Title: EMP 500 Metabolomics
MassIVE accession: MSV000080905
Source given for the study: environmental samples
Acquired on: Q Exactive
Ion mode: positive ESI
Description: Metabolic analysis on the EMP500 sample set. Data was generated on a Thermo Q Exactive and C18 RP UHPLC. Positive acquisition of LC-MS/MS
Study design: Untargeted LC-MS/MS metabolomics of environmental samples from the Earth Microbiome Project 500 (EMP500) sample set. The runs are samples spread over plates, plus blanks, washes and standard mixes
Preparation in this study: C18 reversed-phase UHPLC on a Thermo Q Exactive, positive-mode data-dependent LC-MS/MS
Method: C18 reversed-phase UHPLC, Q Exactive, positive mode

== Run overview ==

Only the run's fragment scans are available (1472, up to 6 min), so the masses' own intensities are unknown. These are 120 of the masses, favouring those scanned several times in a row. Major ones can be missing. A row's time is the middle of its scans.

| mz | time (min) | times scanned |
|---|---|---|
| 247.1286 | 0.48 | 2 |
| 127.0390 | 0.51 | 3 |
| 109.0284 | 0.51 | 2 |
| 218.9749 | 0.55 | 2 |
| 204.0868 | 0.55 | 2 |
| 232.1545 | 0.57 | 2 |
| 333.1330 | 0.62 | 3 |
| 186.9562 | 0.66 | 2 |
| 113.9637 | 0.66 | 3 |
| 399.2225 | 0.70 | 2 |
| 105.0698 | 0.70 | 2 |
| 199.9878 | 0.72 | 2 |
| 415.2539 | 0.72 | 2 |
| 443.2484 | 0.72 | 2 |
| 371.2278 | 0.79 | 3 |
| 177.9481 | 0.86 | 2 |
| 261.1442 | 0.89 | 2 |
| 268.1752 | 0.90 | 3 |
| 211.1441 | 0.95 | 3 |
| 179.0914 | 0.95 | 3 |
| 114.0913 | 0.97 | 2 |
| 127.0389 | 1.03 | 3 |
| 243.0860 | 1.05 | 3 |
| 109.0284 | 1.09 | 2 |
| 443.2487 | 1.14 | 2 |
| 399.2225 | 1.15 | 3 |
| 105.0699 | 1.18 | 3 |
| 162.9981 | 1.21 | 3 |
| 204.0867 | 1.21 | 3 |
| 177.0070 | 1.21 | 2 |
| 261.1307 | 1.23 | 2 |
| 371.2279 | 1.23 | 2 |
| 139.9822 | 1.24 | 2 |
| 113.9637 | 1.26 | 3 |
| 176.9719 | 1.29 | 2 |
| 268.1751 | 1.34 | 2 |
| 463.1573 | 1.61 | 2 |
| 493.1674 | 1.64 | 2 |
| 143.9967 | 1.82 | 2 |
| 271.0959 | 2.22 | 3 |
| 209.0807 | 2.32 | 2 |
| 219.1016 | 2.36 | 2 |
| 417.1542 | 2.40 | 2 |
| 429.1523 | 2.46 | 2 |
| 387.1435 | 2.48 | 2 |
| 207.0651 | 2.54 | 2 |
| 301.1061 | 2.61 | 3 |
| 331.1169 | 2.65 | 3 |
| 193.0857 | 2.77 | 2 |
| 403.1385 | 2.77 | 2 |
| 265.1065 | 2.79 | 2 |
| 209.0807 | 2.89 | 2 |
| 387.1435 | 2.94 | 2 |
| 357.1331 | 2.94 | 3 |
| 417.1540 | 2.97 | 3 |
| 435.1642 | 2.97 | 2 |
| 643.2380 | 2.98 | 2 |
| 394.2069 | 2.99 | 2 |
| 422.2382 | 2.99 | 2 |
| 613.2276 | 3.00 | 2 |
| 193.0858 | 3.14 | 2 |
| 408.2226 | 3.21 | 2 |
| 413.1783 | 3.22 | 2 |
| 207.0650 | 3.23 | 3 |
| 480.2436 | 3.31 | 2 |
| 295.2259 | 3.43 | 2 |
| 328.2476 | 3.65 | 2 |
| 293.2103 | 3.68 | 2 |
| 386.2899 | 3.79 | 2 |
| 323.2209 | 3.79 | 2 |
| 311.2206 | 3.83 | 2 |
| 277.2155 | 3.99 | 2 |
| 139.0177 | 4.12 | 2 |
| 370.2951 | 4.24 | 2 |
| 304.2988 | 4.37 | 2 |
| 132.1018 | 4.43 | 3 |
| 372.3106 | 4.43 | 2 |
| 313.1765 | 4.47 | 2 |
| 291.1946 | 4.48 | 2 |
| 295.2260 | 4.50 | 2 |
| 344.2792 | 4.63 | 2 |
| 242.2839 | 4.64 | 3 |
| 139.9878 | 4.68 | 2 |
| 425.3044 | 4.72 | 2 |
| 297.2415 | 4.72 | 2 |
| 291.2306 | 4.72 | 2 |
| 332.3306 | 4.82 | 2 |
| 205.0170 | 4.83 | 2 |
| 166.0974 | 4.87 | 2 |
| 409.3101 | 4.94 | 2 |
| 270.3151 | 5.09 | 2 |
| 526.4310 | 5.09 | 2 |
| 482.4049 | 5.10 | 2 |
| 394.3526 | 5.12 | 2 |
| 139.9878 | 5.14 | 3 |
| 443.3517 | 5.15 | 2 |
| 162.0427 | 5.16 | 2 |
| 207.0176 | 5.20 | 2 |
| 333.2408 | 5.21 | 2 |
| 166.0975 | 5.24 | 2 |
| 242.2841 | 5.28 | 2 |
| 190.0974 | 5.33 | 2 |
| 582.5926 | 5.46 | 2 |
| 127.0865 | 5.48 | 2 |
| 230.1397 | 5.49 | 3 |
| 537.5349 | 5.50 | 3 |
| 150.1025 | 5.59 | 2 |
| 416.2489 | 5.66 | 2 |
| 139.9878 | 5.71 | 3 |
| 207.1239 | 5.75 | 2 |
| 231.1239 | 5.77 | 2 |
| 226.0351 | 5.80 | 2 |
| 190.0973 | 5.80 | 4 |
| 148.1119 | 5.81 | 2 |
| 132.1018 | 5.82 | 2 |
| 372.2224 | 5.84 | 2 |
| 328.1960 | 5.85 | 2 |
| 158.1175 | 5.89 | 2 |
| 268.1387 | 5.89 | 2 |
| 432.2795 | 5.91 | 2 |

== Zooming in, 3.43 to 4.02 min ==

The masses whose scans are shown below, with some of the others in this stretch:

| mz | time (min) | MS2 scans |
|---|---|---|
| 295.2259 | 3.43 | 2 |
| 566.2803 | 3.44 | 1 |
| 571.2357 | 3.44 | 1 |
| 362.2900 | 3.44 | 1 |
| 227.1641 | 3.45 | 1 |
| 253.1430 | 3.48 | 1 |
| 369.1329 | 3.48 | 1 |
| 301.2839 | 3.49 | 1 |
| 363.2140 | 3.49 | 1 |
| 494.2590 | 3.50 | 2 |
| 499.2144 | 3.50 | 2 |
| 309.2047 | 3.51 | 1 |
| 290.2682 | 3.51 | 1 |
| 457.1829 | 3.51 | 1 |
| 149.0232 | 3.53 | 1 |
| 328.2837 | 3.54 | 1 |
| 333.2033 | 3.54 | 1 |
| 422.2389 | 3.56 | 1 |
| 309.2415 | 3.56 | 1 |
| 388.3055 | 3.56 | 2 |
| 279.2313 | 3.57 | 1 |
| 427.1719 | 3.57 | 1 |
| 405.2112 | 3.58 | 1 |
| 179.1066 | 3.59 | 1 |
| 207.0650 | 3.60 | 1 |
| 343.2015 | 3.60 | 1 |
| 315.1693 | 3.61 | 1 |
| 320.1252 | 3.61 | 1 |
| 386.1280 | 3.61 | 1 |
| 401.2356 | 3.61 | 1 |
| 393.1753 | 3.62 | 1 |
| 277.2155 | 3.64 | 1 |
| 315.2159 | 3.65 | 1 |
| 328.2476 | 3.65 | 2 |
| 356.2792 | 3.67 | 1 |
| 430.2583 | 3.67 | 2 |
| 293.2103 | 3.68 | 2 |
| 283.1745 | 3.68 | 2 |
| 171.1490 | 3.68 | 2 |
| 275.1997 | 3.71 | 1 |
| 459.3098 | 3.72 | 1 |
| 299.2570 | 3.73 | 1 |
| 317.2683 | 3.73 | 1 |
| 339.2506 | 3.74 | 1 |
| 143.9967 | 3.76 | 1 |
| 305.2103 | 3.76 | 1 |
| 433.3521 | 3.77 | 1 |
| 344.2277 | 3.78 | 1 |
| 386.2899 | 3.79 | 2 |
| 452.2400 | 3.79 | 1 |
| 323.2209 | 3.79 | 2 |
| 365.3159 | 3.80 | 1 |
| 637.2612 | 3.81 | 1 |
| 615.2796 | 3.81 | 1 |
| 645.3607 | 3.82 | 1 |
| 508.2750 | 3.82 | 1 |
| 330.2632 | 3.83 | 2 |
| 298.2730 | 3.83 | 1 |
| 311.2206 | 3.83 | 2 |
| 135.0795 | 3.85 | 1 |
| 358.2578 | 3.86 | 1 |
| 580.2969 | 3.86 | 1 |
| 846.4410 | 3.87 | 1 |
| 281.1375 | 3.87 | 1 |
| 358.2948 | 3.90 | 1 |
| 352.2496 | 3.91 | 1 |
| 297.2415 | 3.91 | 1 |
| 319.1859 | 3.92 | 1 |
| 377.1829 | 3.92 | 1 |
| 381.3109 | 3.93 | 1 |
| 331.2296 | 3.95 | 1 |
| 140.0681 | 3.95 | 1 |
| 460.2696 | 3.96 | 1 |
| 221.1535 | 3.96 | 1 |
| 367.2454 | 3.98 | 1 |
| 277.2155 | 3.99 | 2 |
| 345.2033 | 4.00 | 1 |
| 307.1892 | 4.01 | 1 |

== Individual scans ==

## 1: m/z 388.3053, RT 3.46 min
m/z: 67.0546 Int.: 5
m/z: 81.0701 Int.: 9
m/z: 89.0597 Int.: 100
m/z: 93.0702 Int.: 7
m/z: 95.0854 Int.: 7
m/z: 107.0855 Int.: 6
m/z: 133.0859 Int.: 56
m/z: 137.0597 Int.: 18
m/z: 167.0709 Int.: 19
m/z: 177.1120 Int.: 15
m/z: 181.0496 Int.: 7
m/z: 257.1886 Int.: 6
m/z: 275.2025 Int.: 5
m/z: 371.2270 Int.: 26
Best ion formula, uncertain: C21H42NO5+.
Fragment ions: 67.0546 C5H7+; 81.0701 C6H9+; 93.0702 C7H9+; 95.0854 C7H11+; 107.0855 C8H11+; 137.0597 C8H9O2+; 167.0709 C9H11O3+; 257.1886 C18H25O+

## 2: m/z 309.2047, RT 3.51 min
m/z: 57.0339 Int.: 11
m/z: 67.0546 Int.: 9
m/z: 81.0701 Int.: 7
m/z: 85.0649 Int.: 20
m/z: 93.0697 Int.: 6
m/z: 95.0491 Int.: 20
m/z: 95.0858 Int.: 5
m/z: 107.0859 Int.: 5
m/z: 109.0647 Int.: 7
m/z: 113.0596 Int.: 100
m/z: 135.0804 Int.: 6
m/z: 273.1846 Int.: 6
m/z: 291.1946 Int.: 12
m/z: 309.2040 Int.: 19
Composition C18H29O4+; not identified further.
Fragment ions: 57.0339 C3H5O+; 67.0546 C5H7+; 81.0701 C6H9+; 85.0649 C5H9O+; 93.0697 C7H9+; 95.0491 C6H7O+; 95.0858 C7H11+; 107.0859 C8H11+; 109.0647 C7H9O+; 113.0596 C6H9O2+ loss of C12H20O2; 135.0804 C9H11O+ loss of C9H18O3; 273.1846 C18H25O2+ loss of 2 H2O; 291.1946 C18H27O3+ loss of H2O; 309.2040 C18H29O4+ precursor

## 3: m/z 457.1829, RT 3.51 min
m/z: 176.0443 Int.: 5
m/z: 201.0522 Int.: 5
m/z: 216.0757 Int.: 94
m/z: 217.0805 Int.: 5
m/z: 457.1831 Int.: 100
Best ion formula, uncertain: C23H30NaO8+.
Ranked candidates for C23H30O8 [M+Na]+: 0.14 C=CCc1cc(OC)c(OC(c2cc(OC)c(OC)c(OC)c2)C(O)CO)c(OC)c1; 0.04 C=CCc1cc(OC)c(OC(C)C(O)c2cc(OC)c(OC)c(OC)c2O)c(OC)c1 (in silico); 0.03 C=CCc1cc(OC)c(OC(CO)C(O)c2cc(OC)c(OC)c(OC)c2)c(OC)c1; 0.79 other
Fragment ions: 201.0522 C10H10NaO3+; 216.0757 C11H13NaO3+•; 457.1831 C23H30NaO8+ precursor

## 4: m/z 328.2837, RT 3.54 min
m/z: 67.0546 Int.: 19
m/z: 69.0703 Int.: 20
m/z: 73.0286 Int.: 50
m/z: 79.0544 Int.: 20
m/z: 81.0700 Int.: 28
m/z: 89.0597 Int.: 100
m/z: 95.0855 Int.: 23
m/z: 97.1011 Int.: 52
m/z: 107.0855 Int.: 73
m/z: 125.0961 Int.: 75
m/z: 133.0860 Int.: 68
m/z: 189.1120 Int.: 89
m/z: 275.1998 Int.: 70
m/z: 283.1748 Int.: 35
Best ion formula, uncertain: C19H38NO3+.
Fragment ions: 67.0546 C5H7+; 69.0703 C5H9+; 73.0286 C3H5O2+; 79.0544 C6H7+; 81.0700 C6H9+; 95.0855 C7H11+; 97.1011 C7H13+; 107.0855 C8H11+; 125.0961 C8H13O+

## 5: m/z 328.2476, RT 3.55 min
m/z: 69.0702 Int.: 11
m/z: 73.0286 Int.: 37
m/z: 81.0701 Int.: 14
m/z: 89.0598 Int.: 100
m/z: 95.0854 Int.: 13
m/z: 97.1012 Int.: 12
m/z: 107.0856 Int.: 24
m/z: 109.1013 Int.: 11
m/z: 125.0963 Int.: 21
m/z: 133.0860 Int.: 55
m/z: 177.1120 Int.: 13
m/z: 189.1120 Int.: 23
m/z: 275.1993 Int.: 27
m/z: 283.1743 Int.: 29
Ion C18H34NO4+, likely [M+NH4]+ of C18H30O4; structure open.
Fragment ions: 69.0702 C5H9+; 73.0286 C3H5O2+; 81.0701 C6H9+; 95.0854 C7H11+; 97.1012 C7H13+; 107.0856 C8H11+; 109.1013 C8H13+; 125.0963 C8H13O+; 189.1120 C9H17O4+ loss of C9H17N; 275.1993 C18H27O2+ loss of 2 H2O + NH3

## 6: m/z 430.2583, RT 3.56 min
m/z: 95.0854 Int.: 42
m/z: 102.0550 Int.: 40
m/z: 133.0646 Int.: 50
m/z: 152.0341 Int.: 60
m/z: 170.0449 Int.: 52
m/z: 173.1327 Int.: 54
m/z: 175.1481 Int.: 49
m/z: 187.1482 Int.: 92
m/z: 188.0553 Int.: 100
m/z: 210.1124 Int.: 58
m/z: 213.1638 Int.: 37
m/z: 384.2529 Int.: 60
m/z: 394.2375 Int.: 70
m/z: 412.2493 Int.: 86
Composition C25H36NO5+; not identified further.
Fragment ions: 95.0854 C7H11+; 102.0550 C4H8NO2+; 133.0646 C9H9O+; 152.0341 C7H6NO3+; 170.0449 C7H8NO4+; 173.1327 C13H17+; 175.1481 C13H19+; 187.1482 C14H19+; 188.0553 C7H10NO5+; 210.1124 C11H16NO3+; 213.1638 C16H21+; 384.2529 C24H34NO3+ loss of CH2O2; 394.2375 C25H32NO3+ loss of 2 H2O; 412.2493 C25H34NO4+ loss of H2O

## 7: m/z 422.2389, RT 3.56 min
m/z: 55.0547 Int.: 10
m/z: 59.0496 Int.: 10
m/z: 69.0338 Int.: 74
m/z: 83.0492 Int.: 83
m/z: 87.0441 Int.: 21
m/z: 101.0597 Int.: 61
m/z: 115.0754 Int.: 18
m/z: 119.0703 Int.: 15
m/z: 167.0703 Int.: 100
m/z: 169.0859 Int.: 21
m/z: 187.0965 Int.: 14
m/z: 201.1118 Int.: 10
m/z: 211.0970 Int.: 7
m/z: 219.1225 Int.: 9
Ion C19H36NO9+, likely [M+NH4]+ of C19H32O9; structure open. Class: Carboxylic acids and derivatives.
Fragment ions: 55.0547 C4H7+; 59.0496 C3H7O+; 69.0338 C4H5O+; 83.0492 C5H7O+; 87.0441 C4H7O2+; 101.0597 C5H9O2+; 115.0754 C6H11O2+; 119.0703 C5H11O3+; 167.0703 C9H11O3+; 169.0859 C9H13O3+; 187.0965 C9H15O4+; 201.1118 C10H17O4+; 211.0970 C11H15O4+; 219.1225 C10H19O5+

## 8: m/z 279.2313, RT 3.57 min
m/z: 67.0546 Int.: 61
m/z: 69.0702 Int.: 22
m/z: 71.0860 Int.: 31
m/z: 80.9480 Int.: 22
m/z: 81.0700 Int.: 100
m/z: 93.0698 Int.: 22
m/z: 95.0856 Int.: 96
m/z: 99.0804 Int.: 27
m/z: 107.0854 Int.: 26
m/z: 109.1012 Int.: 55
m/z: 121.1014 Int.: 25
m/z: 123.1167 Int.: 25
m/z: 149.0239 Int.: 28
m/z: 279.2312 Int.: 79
Composition C18H31O2+; not identified further. Class: Fatty Acyls.
Fragment ions: 67.0546 C5H7+; 69.0702 C5H9+; 71.0860 C5H11+; 81.0700 C6H9+ loss of C12H22O2; 93.0698 C7H9+ loss of C11H22O2; 95.0856 C7H11+ loss of C11H20O2; 99.0804 C6H11O+ loss of C12H20O; 107.0854 C8H11+ loss of C10H20O2; 109.1012 C8H13+ loss of C10H18O2; 121.1014 C9H13+ loss of C9H18O2; 123.1167 C9H15+ loss of C9H16O2; 279.2312 C18H31O2+ precursor

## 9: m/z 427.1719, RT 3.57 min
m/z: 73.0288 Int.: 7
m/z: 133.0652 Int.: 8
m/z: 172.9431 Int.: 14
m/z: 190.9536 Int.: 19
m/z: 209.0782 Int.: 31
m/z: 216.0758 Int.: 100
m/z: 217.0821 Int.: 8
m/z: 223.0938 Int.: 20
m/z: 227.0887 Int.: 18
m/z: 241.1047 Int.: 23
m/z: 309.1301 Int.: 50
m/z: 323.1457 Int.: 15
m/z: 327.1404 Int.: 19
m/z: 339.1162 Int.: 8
Ion C22H28NaO7+, likely [M+Na]+ of C22H28O7; structure open.
Ranked candidates for C22H28O7 [M+Na]+: 0.19 C=CCc1cc(OC)c(OC(C)C(O)c2cc(O)c(OC)c(OC)c2)c(OC)c1; 0.12 C=CCc1cc(OC)c(OC(C)C(O)c2cc(OC)c(O)c(OC)c2)c(OC)c1; 0.69 other
Fragment ions: 73.0288 C3H5O2+; 133.0652 C9H9O+; 209.0782 C9H14NaO4+; 216.0758 C11H13NaO3+•; 223.0938 C10H16NaO4+; 227.0887 C9H16NaO5+; 241.1047 C10H18NaO5+ loss of C12H10O2; 309.1301 C14H22NaO6+ loss of C8H6O; 323.1457 C15H24NaO6+ loss of C7H4O; 327.1404 C14H24NaO7+ loss of C8H4

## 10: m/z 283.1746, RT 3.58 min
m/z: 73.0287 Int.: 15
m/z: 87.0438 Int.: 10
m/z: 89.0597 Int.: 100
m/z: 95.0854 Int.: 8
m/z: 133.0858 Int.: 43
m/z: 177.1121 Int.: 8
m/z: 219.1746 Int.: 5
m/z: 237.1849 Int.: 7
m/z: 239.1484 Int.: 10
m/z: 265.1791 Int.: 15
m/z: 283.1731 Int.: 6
Composition C12H27O7+; not identified further.
Fragment ions: 73.0287 C3H5O2+; 87.0438 C4H7O2+; 89.0597 C4H9O2+ loss of C8H18O5; 95.0854 C7H11+; 133.0858 C6H13O3+ loss of C6H14O4; 177.1121 C8H17O4+ loss of C4H10O3; 239.1484 C10H23O6+ loss of C2H4O; 283.1731 C12H27O7+ precursor

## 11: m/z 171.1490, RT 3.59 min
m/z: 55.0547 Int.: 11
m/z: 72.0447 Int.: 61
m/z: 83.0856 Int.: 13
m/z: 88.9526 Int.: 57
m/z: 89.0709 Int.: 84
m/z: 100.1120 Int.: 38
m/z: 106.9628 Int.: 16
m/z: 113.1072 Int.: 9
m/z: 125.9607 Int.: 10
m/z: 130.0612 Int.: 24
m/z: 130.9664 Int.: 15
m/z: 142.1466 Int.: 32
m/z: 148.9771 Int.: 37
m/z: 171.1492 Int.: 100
Ion C9H19N2O+, likely [M+H]+ of C9H18N2O; structure open.
Ranked candidates for C9H18N2O [M+H]+: 0.33 3-Cyclohexyl-1,1-dimethylurea, CN(C)C(=O)NC1CCCCC1; 0.04 1-Cyclohexyl-3-ethylurea, CCNC(=O)NC1CCCCC1; 0.63 other
Fragment ions: 55.0547 C4H7+ loss of C5H12N2O; 72.0447 C3H6NO+ loss of C6H13N; 83.0856 C6H11+ loss of C3H8N2O; 89.0709 C3H9N2O+ loss of C6H10; 100.1120 C6H14N+ loss of C3H5NO; 113.1072 C6H13N2+ loss of C3H6O; 171.1492 C9H19N2O+ precursor

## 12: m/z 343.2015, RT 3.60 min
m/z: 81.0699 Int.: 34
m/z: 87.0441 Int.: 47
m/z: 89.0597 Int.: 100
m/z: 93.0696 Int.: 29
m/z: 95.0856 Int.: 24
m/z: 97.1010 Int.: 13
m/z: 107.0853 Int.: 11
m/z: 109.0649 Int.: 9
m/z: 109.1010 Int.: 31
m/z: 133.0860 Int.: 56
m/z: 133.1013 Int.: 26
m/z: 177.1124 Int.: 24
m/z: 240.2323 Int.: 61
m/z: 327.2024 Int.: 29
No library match. No confident formula. Small ions: 133.1013 C10H13+, 109.1010 C8H13+, 107.0853 C8H11+, 97.1010 C7H13+, 95.0856 C7H11+, 93.0696 C7H9+, 89.0597 C4H9O2+, 87.0441 C4H7O2+, 81.0699 C6H9+. Possible markers: 89.0597 (polyethylene glycol unit).

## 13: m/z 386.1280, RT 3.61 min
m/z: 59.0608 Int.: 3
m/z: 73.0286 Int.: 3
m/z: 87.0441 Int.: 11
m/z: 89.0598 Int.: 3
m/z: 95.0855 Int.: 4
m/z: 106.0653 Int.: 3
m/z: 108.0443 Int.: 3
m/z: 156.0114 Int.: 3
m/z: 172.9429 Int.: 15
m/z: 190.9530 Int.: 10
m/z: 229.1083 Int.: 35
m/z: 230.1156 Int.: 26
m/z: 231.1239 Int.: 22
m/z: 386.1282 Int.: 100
Ion C18H20N5O3S+, likely [M+H]+ of C18H19N5O3S; structure open. Class: Benzene and substituted derivatives.
Fragment ions: 59.0608 C2H7N2+; 73.0286 C3H5O2+; 87.0441 C4H7O2+; 95.0855 C7H11+; 106.0653 C7H8N+; 108.0443 C6H6NO+; 156.0114 C6H6NO2S+; 229.1083 C12H13N4O+ loss of C6H7NO2S; 230.1156 C12H14N4O+•; 231.1239 C12H15N4O+ loss of C6H5NO2S; 386.1282 C18H20N5O3S+ precursor

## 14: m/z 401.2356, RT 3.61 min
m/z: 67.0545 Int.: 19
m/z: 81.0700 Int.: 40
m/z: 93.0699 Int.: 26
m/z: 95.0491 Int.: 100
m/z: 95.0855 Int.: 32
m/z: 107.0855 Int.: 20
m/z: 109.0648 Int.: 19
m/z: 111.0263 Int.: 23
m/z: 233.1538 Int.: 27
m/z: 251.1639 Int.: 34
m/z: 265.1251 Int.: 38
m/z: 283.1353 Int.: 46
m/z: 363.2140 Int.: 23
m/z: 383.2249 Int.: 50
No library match. Ranked ion formulas (unconfirmed): C21H37O5S+, score 0.42. Losses from the precursor: H2O to 383.2249. Small ions: 107.0855 C8H11+, 95.0855 C7H11+, 93.0699 C7H9+, 81.0700 C6H9+, 67.0545 C5H7+.

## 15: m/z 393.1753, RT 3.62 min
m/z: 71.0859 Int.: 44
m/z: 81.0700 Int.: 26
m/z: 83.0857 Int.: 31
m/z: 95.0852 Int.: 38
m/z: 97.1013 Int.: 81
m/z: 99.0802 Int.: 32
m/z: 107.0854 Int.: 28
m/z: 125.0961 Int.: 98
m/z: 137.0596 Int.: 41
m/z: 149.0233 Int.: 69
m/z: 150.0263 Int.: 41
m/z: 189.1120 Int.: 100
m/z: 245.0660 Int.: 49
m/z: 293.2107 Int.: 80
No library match. Ranked ion formulas (unconfirmed): C18H33O5S2+, score 0.15. Small ions: 107.0854 C8H11+, 97.1013 C7H13+, 95.0852 C7H11+, 83.0857 C6H11+, 81.0700 C6H9+, 71.0859 C5H11+.

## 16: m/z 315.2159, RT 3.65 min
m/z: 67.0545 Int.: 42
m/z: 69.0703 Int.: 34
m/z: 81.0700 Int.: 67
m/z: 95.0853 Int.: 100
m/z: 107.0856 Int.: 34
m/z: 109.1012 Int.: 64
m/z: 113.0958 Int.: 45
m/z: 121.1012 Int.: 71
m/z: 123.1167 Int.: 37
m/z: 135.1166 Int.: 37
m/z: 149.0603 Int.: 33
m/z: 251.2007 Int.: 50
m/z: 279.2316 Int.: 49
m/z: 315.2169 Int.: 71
Composition C17H31O5+; not identified further.
Fragment ions: 67.0545 C5H7+; 69.0703 C5H9+; 81.0700 C6H9+; 95.0853 C7H11+; 107.0856 C8H11+; 109.1012 C8H13+; 113.0958 C7H13O+; 121.1012 C9H13+ loss of C8H18O5; 123.1167 C9H15+ loss of C8H16O5; 135.1166 C10H15+ loss of C7H16O5; 149.0603 C9H9O2+; 251.2007 C16H27O2+ loss of CH2O2 + H2O; 315.2169 C17H31O5+ precursor

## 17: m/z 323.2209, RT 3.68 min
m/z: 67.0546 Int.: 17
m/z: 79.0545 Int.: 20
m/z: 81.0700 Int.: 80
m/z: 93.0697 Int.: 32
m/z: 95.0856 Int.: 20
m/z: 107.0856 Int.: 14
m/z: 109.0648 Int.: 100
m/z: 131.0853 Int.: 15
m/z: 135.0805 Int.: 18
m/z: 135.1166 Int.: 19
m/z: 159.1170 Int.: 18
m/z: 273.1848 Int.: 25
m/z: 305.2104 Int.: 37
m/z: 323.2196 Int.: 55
Composition C19H31O4+; not identified further.
Fragment ions: 67.0546 C5H7+; 79.0545 C6H7+; 81.0700 C6H9+; 93.0697 C7H9+; 95.0856 C7H11+; 107.0856 C8H11+; 109.0648 C7H9O+; 131.0853 C10H11+ loss of C9H20O4; 135.0805 C9H11O+ loss of C10H20O3; 135.1166 C10H15+ loss of C9H16O4; 159.1170 C12H15+ loss of C7H16O4; 273.1848 C18H25O2+; 305.2104 C19H29O3+ loss of H2O; 323.2196 C19H31O4+ precursor

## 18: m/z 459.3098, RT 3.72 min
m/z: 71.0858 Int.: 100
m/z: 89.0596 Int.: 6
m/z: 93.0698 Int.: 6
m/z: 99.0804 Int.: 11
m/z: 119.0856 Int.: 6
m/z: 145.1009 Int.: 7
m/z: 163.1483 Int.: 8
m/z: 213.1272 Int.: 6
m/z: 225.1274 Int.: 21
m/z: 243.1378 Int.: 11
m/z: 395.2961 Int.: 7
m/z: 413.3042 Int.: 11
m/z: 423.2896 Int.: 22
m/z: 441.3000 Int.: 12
Composition C28H43O5+; not identified further.
Fragment ions: 71.0858 C5H11+; 93.0698 C7H9+; 99.0804 C6H11O+; 119.0856 C9H11+; 145.1009 C11H13+; 163.1483 C12H19+; 213.1272 C15H17O+; 225.1274 C16H17O+; 243.1378 C16H19O2+; 395.2961 C27H39O2+ loss of CH2O2 + H2O; 413.3042 C27H41O3+ loss of CH2O2; 423.2896 C28H39O3+ loss of 2 H2O; 441.3000 C28H41O4+ loss of H2O

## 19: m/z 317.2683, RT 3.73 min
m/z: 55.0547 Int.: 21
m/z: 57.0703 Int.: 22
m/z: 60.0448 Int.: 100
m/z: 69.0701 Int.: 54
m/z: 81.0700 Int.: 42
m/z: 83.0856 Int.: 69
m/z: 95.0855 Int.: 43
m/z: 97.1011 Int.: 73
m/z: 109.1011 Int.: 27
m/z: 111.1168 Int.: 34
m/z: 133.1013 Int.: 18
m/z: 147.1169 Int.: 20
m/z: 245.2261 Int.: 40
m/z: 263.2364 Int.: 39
Composition C18H37O4+; not identified further.
Fragment ions: 55.0547 C4H7+; 57.0703 C4H9+; 69.0701 C5H9+; 81.0700 C6H9+; 83.0856 C6H11+; 95.0855 C7H11+; 97.1011 C7H13+; 109.1011 C8H13+; 111.1168 C8H15+; 133.1013 C10H13+; 147.1169 C11H15+; 245.2261 C18H29+; 263.2364 C18H31O+ loss of 3 H2O

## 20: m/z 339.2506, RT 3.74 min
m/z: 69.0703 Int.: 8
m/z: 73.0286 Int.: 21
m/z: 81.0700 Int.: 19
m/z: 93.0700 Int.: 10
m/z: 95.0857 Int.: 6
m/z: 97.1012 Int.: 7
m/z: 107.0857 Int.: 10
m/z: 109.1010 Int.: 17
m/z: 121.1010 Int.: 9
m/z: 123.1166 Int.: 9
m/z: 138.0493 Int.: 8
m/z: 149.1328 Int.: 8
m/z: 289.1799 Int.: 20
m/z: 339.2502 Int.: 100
Likely 9,10-Dihydroxystearic acid, CCCCCCCCC(O)C(O)CCCCCCCC(=O)O or a close isomer (C18H36O4, [M+Na]+). Class: Fatty Acyls. This ion alone may not settle the call.
Fragment ions: 69.0703 C5H9+; 73.0286 C3H5O2+; 81.0700 C6H9+; 93.0700 C7H9+; 95.0857 C7H11+; 97.1012 C7H13+; 107.0857 C8H11+; 109.1010 C8H13+; 121.1010 C9H13+; 123.1166 C9H15+; 149.1328 C11H17+; 339.2502 C18H36NaO4+ precursor

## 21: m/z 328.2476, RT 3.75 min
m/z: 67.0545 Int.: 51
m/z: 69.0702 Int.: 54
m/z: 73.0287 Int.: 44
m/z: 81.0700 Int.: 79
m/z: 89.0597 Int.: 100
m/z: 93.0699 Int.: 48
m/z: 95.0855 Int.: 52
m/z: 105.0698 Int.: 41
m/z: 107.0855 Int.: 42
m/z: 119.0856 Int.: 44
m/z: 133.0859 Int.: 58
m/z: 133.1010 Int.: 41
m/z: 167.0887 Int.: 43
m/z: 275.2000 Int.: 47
Ion C18H34NO4+, likely [M+NH4]+ of C18H30O4; structure open.
Fragment ions: 67.0545 C5H7+; 69.0702 C5H9+; 73.0287 C3H5O2+; 81.0700 C6H9+; 93.0699 C7H9+; 95.0855 C7H11+; 105.0698 C8H9+; 107.0855 C8H11+; 119.0856 C9H11+; 133.1010 C10H13+; 275.2000 C18H27O2+ loss of 2 H2O + NH3

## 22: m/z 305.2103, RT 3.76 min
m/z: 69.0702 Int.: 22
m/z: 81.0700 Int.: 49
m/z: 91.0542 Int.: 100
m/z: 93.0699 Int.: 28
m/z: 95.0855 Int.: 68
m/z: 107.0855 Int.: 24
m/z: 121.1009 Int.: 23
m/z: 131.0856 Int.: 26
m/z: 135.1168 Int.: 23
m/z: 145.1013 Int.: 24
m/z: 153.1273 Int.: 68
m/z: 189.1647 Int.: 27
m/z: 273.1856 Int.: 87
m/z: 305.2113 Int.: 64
Composition C19H29O3+; not identified further.
Fragment ions: 69.0702 C5H9+; 81.0700 C6H9+; 91.0542 C7H7+; 93.0699 C7H9+; 95.0855 C7H11+; 107.0855 C8H11+ loss of C11H18O3; 121.1009 C9H13+ loss of C10H16O3; 131.0856 C10H11+ loss of C9H18O3; 135.1168 C10H15+ loss of C9H14O3; 145.1013 C11H13+ loss of C8H16O3; 153.1273 C10H17O+ loss of C9H12O2; 189.1647 C14H21+ loss of C5H8O3; 273.1856 C18H25O2+ loss of CH4O; 305.2113 C19H29O3+ precursor

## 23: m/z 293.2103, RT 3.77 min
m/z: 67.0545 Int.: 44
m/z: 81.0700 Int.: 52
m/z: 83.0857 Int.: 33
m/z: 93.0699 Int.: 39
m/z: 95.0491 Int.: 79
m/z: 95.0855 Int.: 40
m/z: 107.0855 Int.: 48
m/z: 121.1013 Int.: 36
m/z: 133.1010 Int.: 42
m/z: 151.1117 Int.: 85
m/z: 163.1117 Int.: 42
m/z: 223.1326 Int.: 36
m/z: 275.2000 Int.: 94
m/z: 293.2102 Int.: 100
This mass peaks at the same time as that of scan 5, and together they fit one molecule, C18H30O4, as [M+NH4]+ there and [M+H-H2O]+ here. The ion is then C18H29O3+.
Fragment ions: 67.0545 C5H7+; 81.0700 C6H9+; 83.0857 C6H11+; 93.0699 C7H9+; 95.0491 C6H7O+ loss of C12H22O2; 95.0855 C7H11+ loss of C11H18O3; 107.0855 C8H11+ loss of C10H18O3; 121.1013 C9H13+ loss of C9H16O3; 133.1010 C10H13+ loss of C8H16O3; 151.1117 C10H15O+ loss of C8H14O2; 163.1117 C11H15O+ loss of C7H14O2; 223.1326 C13H19O3+ loss of C5H10; 275.2000 C18H27O2+ loss of H2O; 293.2102 C18H29O3+ precursor

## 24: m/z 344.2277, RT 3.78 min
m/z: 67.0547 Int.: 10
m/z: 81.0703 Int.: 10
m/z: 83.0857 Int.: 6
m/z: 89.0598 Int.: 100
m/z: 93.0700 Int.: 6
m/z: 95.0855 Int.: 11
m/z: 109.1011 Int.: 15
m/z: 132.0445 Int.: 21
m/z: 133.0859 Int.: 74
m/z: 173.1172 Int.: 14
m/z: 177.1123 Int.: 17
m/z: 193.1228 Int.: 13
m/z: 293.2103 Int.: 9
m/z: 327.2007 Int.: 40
Composition C14H34NO8+; not identified further. Class: Organooxygen compounds.
Fragment ions: 67.0547 C5H7+; 81.0703 C6H9+; 83.0857 C6H11+; 89.0598 C4H9O2+; 93.0700 C7H9+; 95.0855 C7H11+; 109.1011 C8H13+; 133.0859 C6H13O3+; 173.1172 C9H17O3+; 177.1123 C8H17O4+; 327.2007 C14H31O8+ loss of NH3

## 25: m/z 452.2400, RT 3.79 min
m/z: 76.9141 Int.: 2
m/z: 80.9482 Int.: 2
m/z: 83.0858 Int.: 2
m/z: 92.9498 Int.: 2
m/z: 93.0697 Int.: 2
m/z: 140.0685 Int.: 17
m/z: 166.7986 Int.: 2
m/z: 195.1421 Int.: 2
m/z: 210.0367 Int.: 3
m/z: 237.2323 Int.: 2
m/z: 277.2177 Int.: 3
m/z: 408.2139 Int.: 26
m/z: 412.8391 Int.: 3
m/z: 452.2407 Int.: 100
Ion C25H35NNaO5+, likely [M+Na]+ of C25H35NO5; structure open. This ion alone may not settle the call.
Fragment ions: 83.0858 C6H11+; 93.0697 C7H9+; 140.0685 C5H11NNaO2+; 210.0367 C7H9NNaO5+; 277.2177 C18H29O2+ loss of C7H6NNaO3; 408.2139 C23H31NNaO4+ loss of C2H4O; 452.2407 C25H35NNaO5+ precursor

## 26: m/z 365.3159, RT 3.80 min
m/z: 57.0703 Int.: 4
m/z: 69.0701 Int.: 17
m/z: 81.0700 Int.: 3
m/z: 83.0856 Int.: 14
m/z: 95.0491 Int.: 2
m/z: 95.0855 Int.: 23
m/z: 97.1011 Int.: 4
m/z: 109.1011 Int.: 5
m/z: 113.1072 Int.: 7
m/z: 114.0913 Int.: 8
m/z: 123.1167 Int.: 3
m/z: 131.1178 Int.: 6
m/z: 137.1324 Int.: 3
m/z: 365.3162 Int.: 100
Best ion formula, uncertain: C22H41N2O2+.
Fragment ions: 57.0703 C4H9+; 69.0701 C5H9+; 81.0700 C6H9+; 83.0856 C6H11+; 95.0491 C6H7O+; 95.0855 C7H11+; 97.1011 C7H13+; 109.1011 C8H13+; 113.1072 C6H13N2+; 114.0913 C6H12NO+; 123.1167 C9H15+; 131.1178 C6H15N2O+; 137.1324 C10H17+; 365.3162 C22H41N2O2+ precursor

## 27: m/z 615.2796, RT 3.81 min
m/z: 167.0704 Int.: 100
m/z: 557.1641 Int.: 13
Ion C33H43O11+, likely [M+H]+ of C33H42O11; structure open. This ion alone may not settle the call.
Fragment ions: 167.0704 C9H11O3+

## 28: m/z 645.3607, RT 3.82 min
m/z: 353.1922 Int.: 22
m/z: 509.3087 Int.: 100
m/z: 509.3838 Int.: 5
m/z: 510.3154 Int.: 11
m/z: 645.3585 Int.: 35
Best ion formula, uncertain: C34H54NaO10+.

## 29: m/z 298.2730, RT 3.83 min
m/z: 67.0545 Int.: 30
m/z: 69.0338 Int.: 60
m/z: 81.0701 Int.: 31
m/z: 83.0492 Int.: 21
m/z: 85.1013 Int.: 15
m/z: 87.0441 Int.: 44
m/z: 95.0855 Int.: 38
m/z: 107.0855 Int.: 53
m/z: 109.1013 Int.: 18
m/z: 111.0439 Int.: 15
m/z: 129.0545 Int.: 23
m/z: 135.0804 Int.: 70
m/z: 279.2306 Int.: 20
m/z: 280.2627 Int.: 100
Composition C18H36NO2+; not identified further.
Fragment ions: 67.0545 C5H7+; 69.0338 C4H5O+; 81.0701 C6H9+; 83.0492 C5H7O+; 85.1013 C6H13+; 87.0441 C4H7O2+; 95.0855 C7H11+; 107.0855 C8H11+; 109.1013 C8H13+ loss of C10H23NO2; 111.0439 C6H7O2+; 135.0804 C9H11O+; 280.2627 C18H34NO+ loss of H2O

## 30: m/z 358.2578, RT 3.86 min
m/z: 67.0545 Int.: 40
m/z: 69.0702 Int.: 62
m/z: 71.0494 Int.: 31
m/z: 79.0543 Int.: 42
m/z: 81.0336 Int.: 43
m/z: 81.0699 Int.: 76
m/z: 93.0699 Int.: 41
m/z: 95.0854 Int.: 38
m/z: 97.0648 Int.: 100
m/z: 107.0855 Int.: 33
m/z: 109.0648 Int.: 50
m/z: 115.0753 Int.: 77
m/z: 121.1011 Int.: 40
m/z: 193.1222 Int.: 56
Ion C19H36NO5+, likely [M+NH4]+ of C19H32O5; structure open.
Fragment ions: 67.0545 C5H7+; 69.0702 C5H9+; 71.0494 C4H7O+; 79.0543 C6H7+; 81.0336 C5H5O+; 81.0699 C6H9+; 93.0699 C7H9+; 95.0854 C7H11+; 97.0648 C6H9O+; 107.0855 C8H11+; 109.0648 C7H9O+; 115.0753 C6H11O2+; 121.1011 C9H13+; 193.1222 C12H17O2+

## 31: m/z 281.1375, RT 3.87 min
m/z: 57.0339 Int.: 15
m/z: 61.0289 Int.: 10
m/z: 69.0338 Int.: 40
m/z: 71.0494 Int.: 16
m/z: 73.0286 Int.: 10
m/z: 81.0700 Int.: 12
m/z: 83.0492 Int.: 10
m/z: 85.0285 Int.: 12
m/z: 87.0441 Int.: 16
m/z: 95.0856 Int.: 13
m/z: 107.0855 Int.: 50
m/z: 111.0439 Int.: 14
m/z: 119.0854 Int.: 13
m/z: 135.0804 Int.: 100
Composition C15H21O5+; not identified further.
Ranked candidates for C15H22O6 [M+H-H2O]+: 0.27 Cc1ccc(C2OC(CO)C(O)C(C(O)CO)O2)cc1C; 0.09 Cc1ccc(C2OCC(O)C(C(O)C(O)CO)O2)cc1C; 0.07 Cc1ccc(C2OCC(O)C(C(O)C(O)CO)O2)c(C)c1; 0.57 other
Fragment ions: 57.0339 C3H5O+; 61.0289 C2H5O2+; 69.0338 C4H5O+; 71.0494 C4H7O+; 73.0286 C3H5O2+; 81.0700 C6H9+; 83.0492 C5H7O+ loss of C10H14O4; 85.0285 C4H5O2+ loss of C11H16O3; 87.0441 C4H7O2+ loss of C11H14O3; 95.0856 C7H11+ loss of C8H10O5; 107.0855 C8H11+ loss of C7H10O5; 111.0439 C6H7O2+ loss of C9H14O3; 119.0854 C9H11+ loss of C6H10O5; 135.0804 C9H11O+ loss of C6H10O4

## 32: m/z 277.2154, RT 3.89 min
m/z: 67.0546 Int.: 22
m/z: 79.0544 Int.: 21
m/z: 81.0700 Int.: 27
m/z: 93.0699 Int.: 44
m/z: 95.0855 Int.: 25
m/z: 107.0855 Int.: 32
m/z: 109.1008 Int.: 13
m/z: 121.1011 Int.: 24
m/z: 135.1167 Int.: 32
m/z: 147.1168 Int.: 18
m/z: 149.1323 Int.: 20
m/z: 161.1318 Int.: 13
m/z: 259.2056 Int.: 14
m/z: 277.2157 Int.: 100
Composition C18H29O2+; not identified further.
Fragment ions: 67.0546 C5H7+; 79.0544 C6H7+ loss of C12H22O2; 81.0700 C6H9+ loss of C12H20O2; 93.0699 C7H9+ loss of C11H20O2; 95.0855 C7H11+ loss of C11H18O2; 107.0855 C8H11+ loss of C10H18O2; 109.1008 C8H13+ loss of C10H16O2; 121.1011 C9H13+ loss of C9H16O2; 135.1167 C10H15+ loss of C8H14O2; 147.1168 C11H15+ loss of C7H14O2; 149.1323 C11H17+ loss of C7H12O2; 161.1318 C12H17+ loss of C6H12O2; 259.2056 C18H27O+ loss of H2O; 277.2157 C18H29O2+ precursor

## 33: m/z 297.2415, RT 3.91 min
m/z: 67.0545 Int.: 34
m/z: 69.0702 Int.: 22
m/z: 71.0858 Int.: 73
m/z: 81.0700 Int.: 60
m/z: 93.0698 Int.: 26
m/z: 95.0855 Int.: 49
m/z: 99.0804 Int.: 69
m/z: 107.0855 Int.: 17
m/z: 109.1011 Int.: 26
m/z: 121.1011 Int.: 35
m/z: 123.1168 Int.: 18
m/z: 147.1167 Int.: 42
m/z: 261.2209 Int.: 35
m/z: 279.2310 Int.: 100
Composition C18H33O3+; not identified further.
Fragment ions: 67.0545 C5H7+; 69.0702 C5H9+; 71.0858 C5H11+; 81.0700 C6H9+; 93.0698 C7H9+; 95.0855 C7H11+; 99.0804 C6H11O+ loss of C12H22O2; 107.0855 C8H11+ loss of C10H22O3; 109.1011 C8H13+ loss of C10H20O3; 121.1011 C9H13+ loss of C9H20O3; 123.1168 C9H15+ loss of C9H18O3; 147.1167 C11H15+; 261.2209 C18H29O+ loss of 2 H2O; 279.2310 C18H31O2+ loss of H2O

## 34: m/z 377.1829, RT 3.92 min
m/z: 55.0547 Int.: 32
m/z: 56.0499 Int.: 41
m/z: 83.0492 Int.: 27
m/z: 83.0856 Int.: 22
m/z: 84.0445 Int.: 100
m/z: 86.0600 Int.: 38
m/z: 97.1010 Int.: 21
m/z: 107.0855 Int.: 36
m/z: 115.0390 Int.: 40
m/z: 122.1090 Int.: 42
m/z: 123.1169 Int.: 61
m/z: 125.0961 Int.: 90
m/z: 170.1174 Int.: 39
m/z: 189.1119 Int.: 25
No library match. Ranked ion formulas (unconfirmed): C23H25N2O3+, score 0.12. Small ions: 123.1169 C9H15+, 115.0390 C5H7O3+, 107.0855 C8H11+, 97.1010 C7H13+, 86.0600 C4H8NO+, 84.0445 C4H6NO+, 83.0856 C6H11+, 56.0499 C3H6N+, 55.0547 C4H7+. Possible markers: 84.0445 (glutamate or glutamine fragment).

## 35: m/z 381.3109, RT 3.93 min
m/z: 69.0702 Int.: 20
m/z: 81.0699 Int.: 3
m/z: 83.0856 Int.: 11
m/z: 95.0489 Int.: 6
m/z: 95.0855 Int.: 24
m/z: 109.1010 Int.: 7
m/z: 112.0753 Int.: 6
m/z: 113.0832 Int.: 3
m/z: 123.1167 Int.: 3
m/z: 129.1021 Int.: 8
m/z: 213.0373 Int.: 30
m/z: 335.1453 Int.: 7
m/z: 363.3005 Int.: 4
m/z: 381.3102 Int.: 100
Best ion formula, uncertain: C22H41N2O3+. The call may need more than this one scan.
Fragment ions: 69.0702 C5H9+; 81.0699 C6H9+; 83.0856 C6H11+; 95.0489 C6H7O+; 95.0855 C7H11+; 109.1010 C8H13+; 112.0753 C6H10NO+; 123.1167 C9H15+; 129.1021 C6H13N2O+; 363.3005 C22H39N2O2+ loss of H2O; 381.3102 C22H41N2O3+ precursor

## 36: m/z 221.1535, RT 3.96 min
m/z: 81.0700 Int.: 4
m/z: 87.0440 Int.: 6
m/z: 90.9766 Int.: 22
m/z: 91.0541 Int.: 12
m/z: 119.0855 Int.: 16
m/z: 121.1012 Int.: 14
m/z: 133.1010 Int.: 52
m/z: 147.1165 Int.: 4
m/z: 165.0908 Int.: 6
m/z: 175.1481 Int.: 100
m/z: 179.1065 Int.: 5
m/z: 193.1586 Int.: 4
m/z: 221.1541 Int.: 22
Composition C14H21O2+; not identified further.
Fragment ions: 81.0700 C6H9+ loss of C8H12O2; 87.0440 C4H7O2+ loss of C10H14; 91.0541 C7H7+ loss of C7H14O2; 119.0855 C9H11+ loss of C5H10O2; 121.1012 C9H13+ loss of C5H8O2; 133.1010 C10H13+ loss of C4H8O2; 147.1165 C11H15+ loss of C3H6O2; 165.0908 C10H13O2+ loss of C4H8; 175.1481 C13H19+ loss of CH2O2; 179.1065 C11H15O2+ loss of C3H6; 193.1586 C13H21O+ loss of CO; 221.1541 C14H21O2+ precursor

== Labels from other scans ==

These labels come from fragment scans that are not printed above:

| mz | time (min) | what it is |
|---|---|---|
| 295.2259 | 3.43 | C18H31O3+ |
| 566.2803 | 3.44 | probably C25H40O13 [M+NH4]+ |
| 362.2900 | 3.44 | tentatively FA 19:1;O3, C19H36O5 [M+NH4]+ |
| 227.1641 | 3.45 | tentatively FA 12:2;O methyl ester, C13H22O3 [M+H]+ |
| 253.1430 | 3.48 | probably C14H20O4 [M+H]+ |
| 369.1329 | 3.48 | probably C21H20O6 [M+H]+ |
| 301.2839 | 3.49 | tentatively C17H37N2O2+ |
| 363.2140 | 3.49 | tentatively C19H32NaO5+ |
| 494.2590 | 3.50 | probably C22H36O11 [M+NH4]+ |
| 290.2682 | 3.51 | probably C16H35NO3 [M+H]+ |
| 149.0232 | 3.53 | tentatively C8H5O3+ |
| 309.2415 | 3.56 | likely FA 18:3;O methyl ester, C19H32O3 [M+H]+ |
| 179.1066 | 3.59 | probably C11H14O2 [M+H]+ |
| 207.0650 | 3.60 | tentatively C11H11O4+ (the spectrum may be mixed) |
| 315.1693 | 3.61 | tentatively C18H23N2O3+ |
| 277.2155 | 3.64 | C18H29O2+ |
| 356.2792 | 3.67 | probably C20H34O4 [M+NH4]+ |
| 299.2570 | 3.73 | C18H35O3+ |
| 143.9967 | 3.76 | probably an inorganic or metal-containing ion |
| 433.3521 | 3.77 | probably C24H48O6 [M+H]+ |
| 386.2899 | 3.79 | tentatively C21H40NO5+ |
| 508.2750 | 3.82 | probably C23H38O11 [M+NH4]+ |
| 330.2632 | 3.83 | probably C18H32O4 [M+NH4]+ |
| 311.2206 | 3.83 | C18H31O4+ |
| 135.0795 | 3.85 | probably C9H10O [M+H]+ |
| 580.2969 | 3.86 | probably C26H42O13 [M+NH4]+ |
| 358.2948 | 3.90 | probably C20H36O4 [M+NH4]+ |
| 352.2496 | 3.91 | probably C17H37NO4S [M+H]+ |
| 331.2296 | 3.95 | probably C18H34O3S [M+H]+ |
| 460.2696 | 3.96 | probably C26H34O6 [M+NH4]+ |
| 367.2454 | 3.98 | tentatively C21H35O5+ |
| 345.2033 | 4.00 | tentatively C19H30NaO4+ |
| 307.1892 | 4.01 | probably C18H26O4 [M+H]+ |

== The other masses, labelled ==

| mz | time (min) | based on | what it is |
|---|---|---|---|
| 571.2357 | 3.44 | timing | probably [M+Na]+ of the molecule that gives 566.2803 (C25H40O13) |
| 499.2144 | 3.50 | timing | probably [M+Na]+ of the molecule that gives 494.2590 (C22H36O11) |
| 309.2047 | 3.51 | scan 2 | C18H29O4+ |
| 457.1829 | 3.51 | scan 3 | tentatively C23H30NaO8+ |
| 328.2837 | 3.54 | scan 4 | tentatively C19H38NO3+ |
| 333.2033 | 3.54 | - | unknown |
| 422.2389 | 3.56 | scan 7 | probably C19H32O9 [M+NH4]+ |
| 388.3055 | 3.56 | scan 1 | tentatively C21H42NO5+ |
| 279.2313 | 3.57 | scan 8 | C18H31O2+ |
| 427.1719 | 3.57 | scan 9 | probably C22H28O7 [M+Na]+ |
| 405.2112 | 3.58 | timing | probably [M+H]+ of the molecule that gives 422.2389 (C19H32O9) |
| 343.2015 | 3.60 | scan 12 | unknown |
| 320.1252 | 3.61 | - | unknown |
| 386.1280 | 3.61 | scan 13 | probably C18H19N5O3S [M+H]+ |
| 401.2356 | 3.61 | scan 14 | unknown |
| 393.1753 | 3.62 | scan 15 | unknown |
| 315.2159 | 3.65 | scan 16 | C17H31O5+ |
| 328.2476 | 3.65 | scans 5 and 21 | probably C18H30O4 [M+NH4]+ |
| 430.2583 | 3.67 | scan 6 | C25H36NO5+ |
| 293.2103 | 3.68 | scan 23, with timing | probably [M+H-H2O]+ of the molecule that gives 328.2476 (C18H30O4) |
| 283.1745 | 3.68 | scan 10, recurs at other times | C12H27O7+ (perhaps background, or a peak's tail) |
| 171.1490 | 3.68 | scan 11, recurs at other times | probably C9H18N2O [M+H]+ (perhaps background, or a peak's tail) |
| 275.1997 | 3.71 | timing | probably [M+H-2H2O]+ of the molecule that gives 328.2476 (C18H30O4) |
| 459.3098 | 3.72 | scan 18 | C28H43O5+ |
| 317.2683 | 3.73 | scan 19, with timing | probably [M+H]+ of the molecule that gives 339.2506 (likely 9,10-Dihydroxystearic acid or an isomer) |
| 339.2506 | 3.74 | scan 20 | likely 9,10-Dihydroxystearic acid or an isomer, C18H36O4 [M+Na]+ |
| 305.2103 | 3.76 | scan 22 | C19H29O3+ |
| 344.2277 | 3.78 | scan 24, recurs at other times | C14H34NO8+ (perhaps background, or a peak's tail) |
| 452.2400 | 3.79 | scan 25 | probably C25H35NO5 [M+Na]+ |
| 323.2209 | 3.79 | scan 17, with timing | probably [M+H-H2O]+ of the molecule that gives 358.2578 (C19H32O5) |
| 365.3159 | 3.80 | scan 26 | tentatively C22H41N2O2+ |
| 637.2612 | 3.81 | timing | probably [M+Na]+ of the molecule that gives 615.2796 (C33H42O11) |
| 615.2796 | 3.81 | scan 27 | probably C33H42O11 [M+H]+ |
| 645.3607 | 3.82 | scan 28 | tentatively C34H54NaO10+ |
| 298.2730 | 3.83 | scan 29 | C18H36NO2+ |
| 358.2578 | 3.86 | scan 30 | probably C19H32O5 [M+NH4]+ |
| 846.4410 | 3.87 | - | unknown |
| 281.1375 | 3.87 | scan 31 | C15H21O5+ |
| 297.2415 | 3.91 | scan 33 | C18H33O3+ |
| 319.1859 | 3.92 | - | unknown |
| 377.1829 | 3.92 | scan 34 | unknown |
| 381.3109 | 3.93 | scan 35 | tentatively C22H41N2O3+ |
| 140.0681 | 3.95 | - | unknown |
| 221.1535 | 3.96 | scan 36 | C14H21O2+ |
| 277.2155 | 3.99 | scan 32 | C18H29O2+ |

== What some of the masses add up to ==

- At 3.44 min, 2 masses probably come from one molecule, C25H40O13: 566.2803 [M+NH4]+ and 571.2357 [M+Na]+.
- At 3.50 min, 2 masses probably come from one molecule, C22H36O11: 494.2590 [M+NH4]+ and 499.2144 [M+Na]+.
- At 3.56 min, 2 masses probably come from one molecule, C19H32O9: 422.2389 [M+NH4]+ and 405.2112 [M+H]+.
- At 3.65 min, 3 masses probably come from one molecule, C18H30O4: 328.2476 [M+NH4]+, 293.2103 [M+H-H2O]+ and 275.1997 [M+H-2H2O]+.
- At 3.74 min, 2 masses probably come from one molecule, likely 9,10-Dihydroxystearic acid or an isomer (C18H36O4): 339.2506 [M+Na]+ and 317.2683 [M+H]+.
- At 3.81 min, 2 masses probably come from one molecule, C33H42O11: 615.2796 [M+H]+ and 637.2612 [M+Na]+.
- At 3.86 min, 2 masses probably come from one molecule, C19H32O5: 358.2578 [M+NH4]+ and 323.2209 [M+H-H2O]+.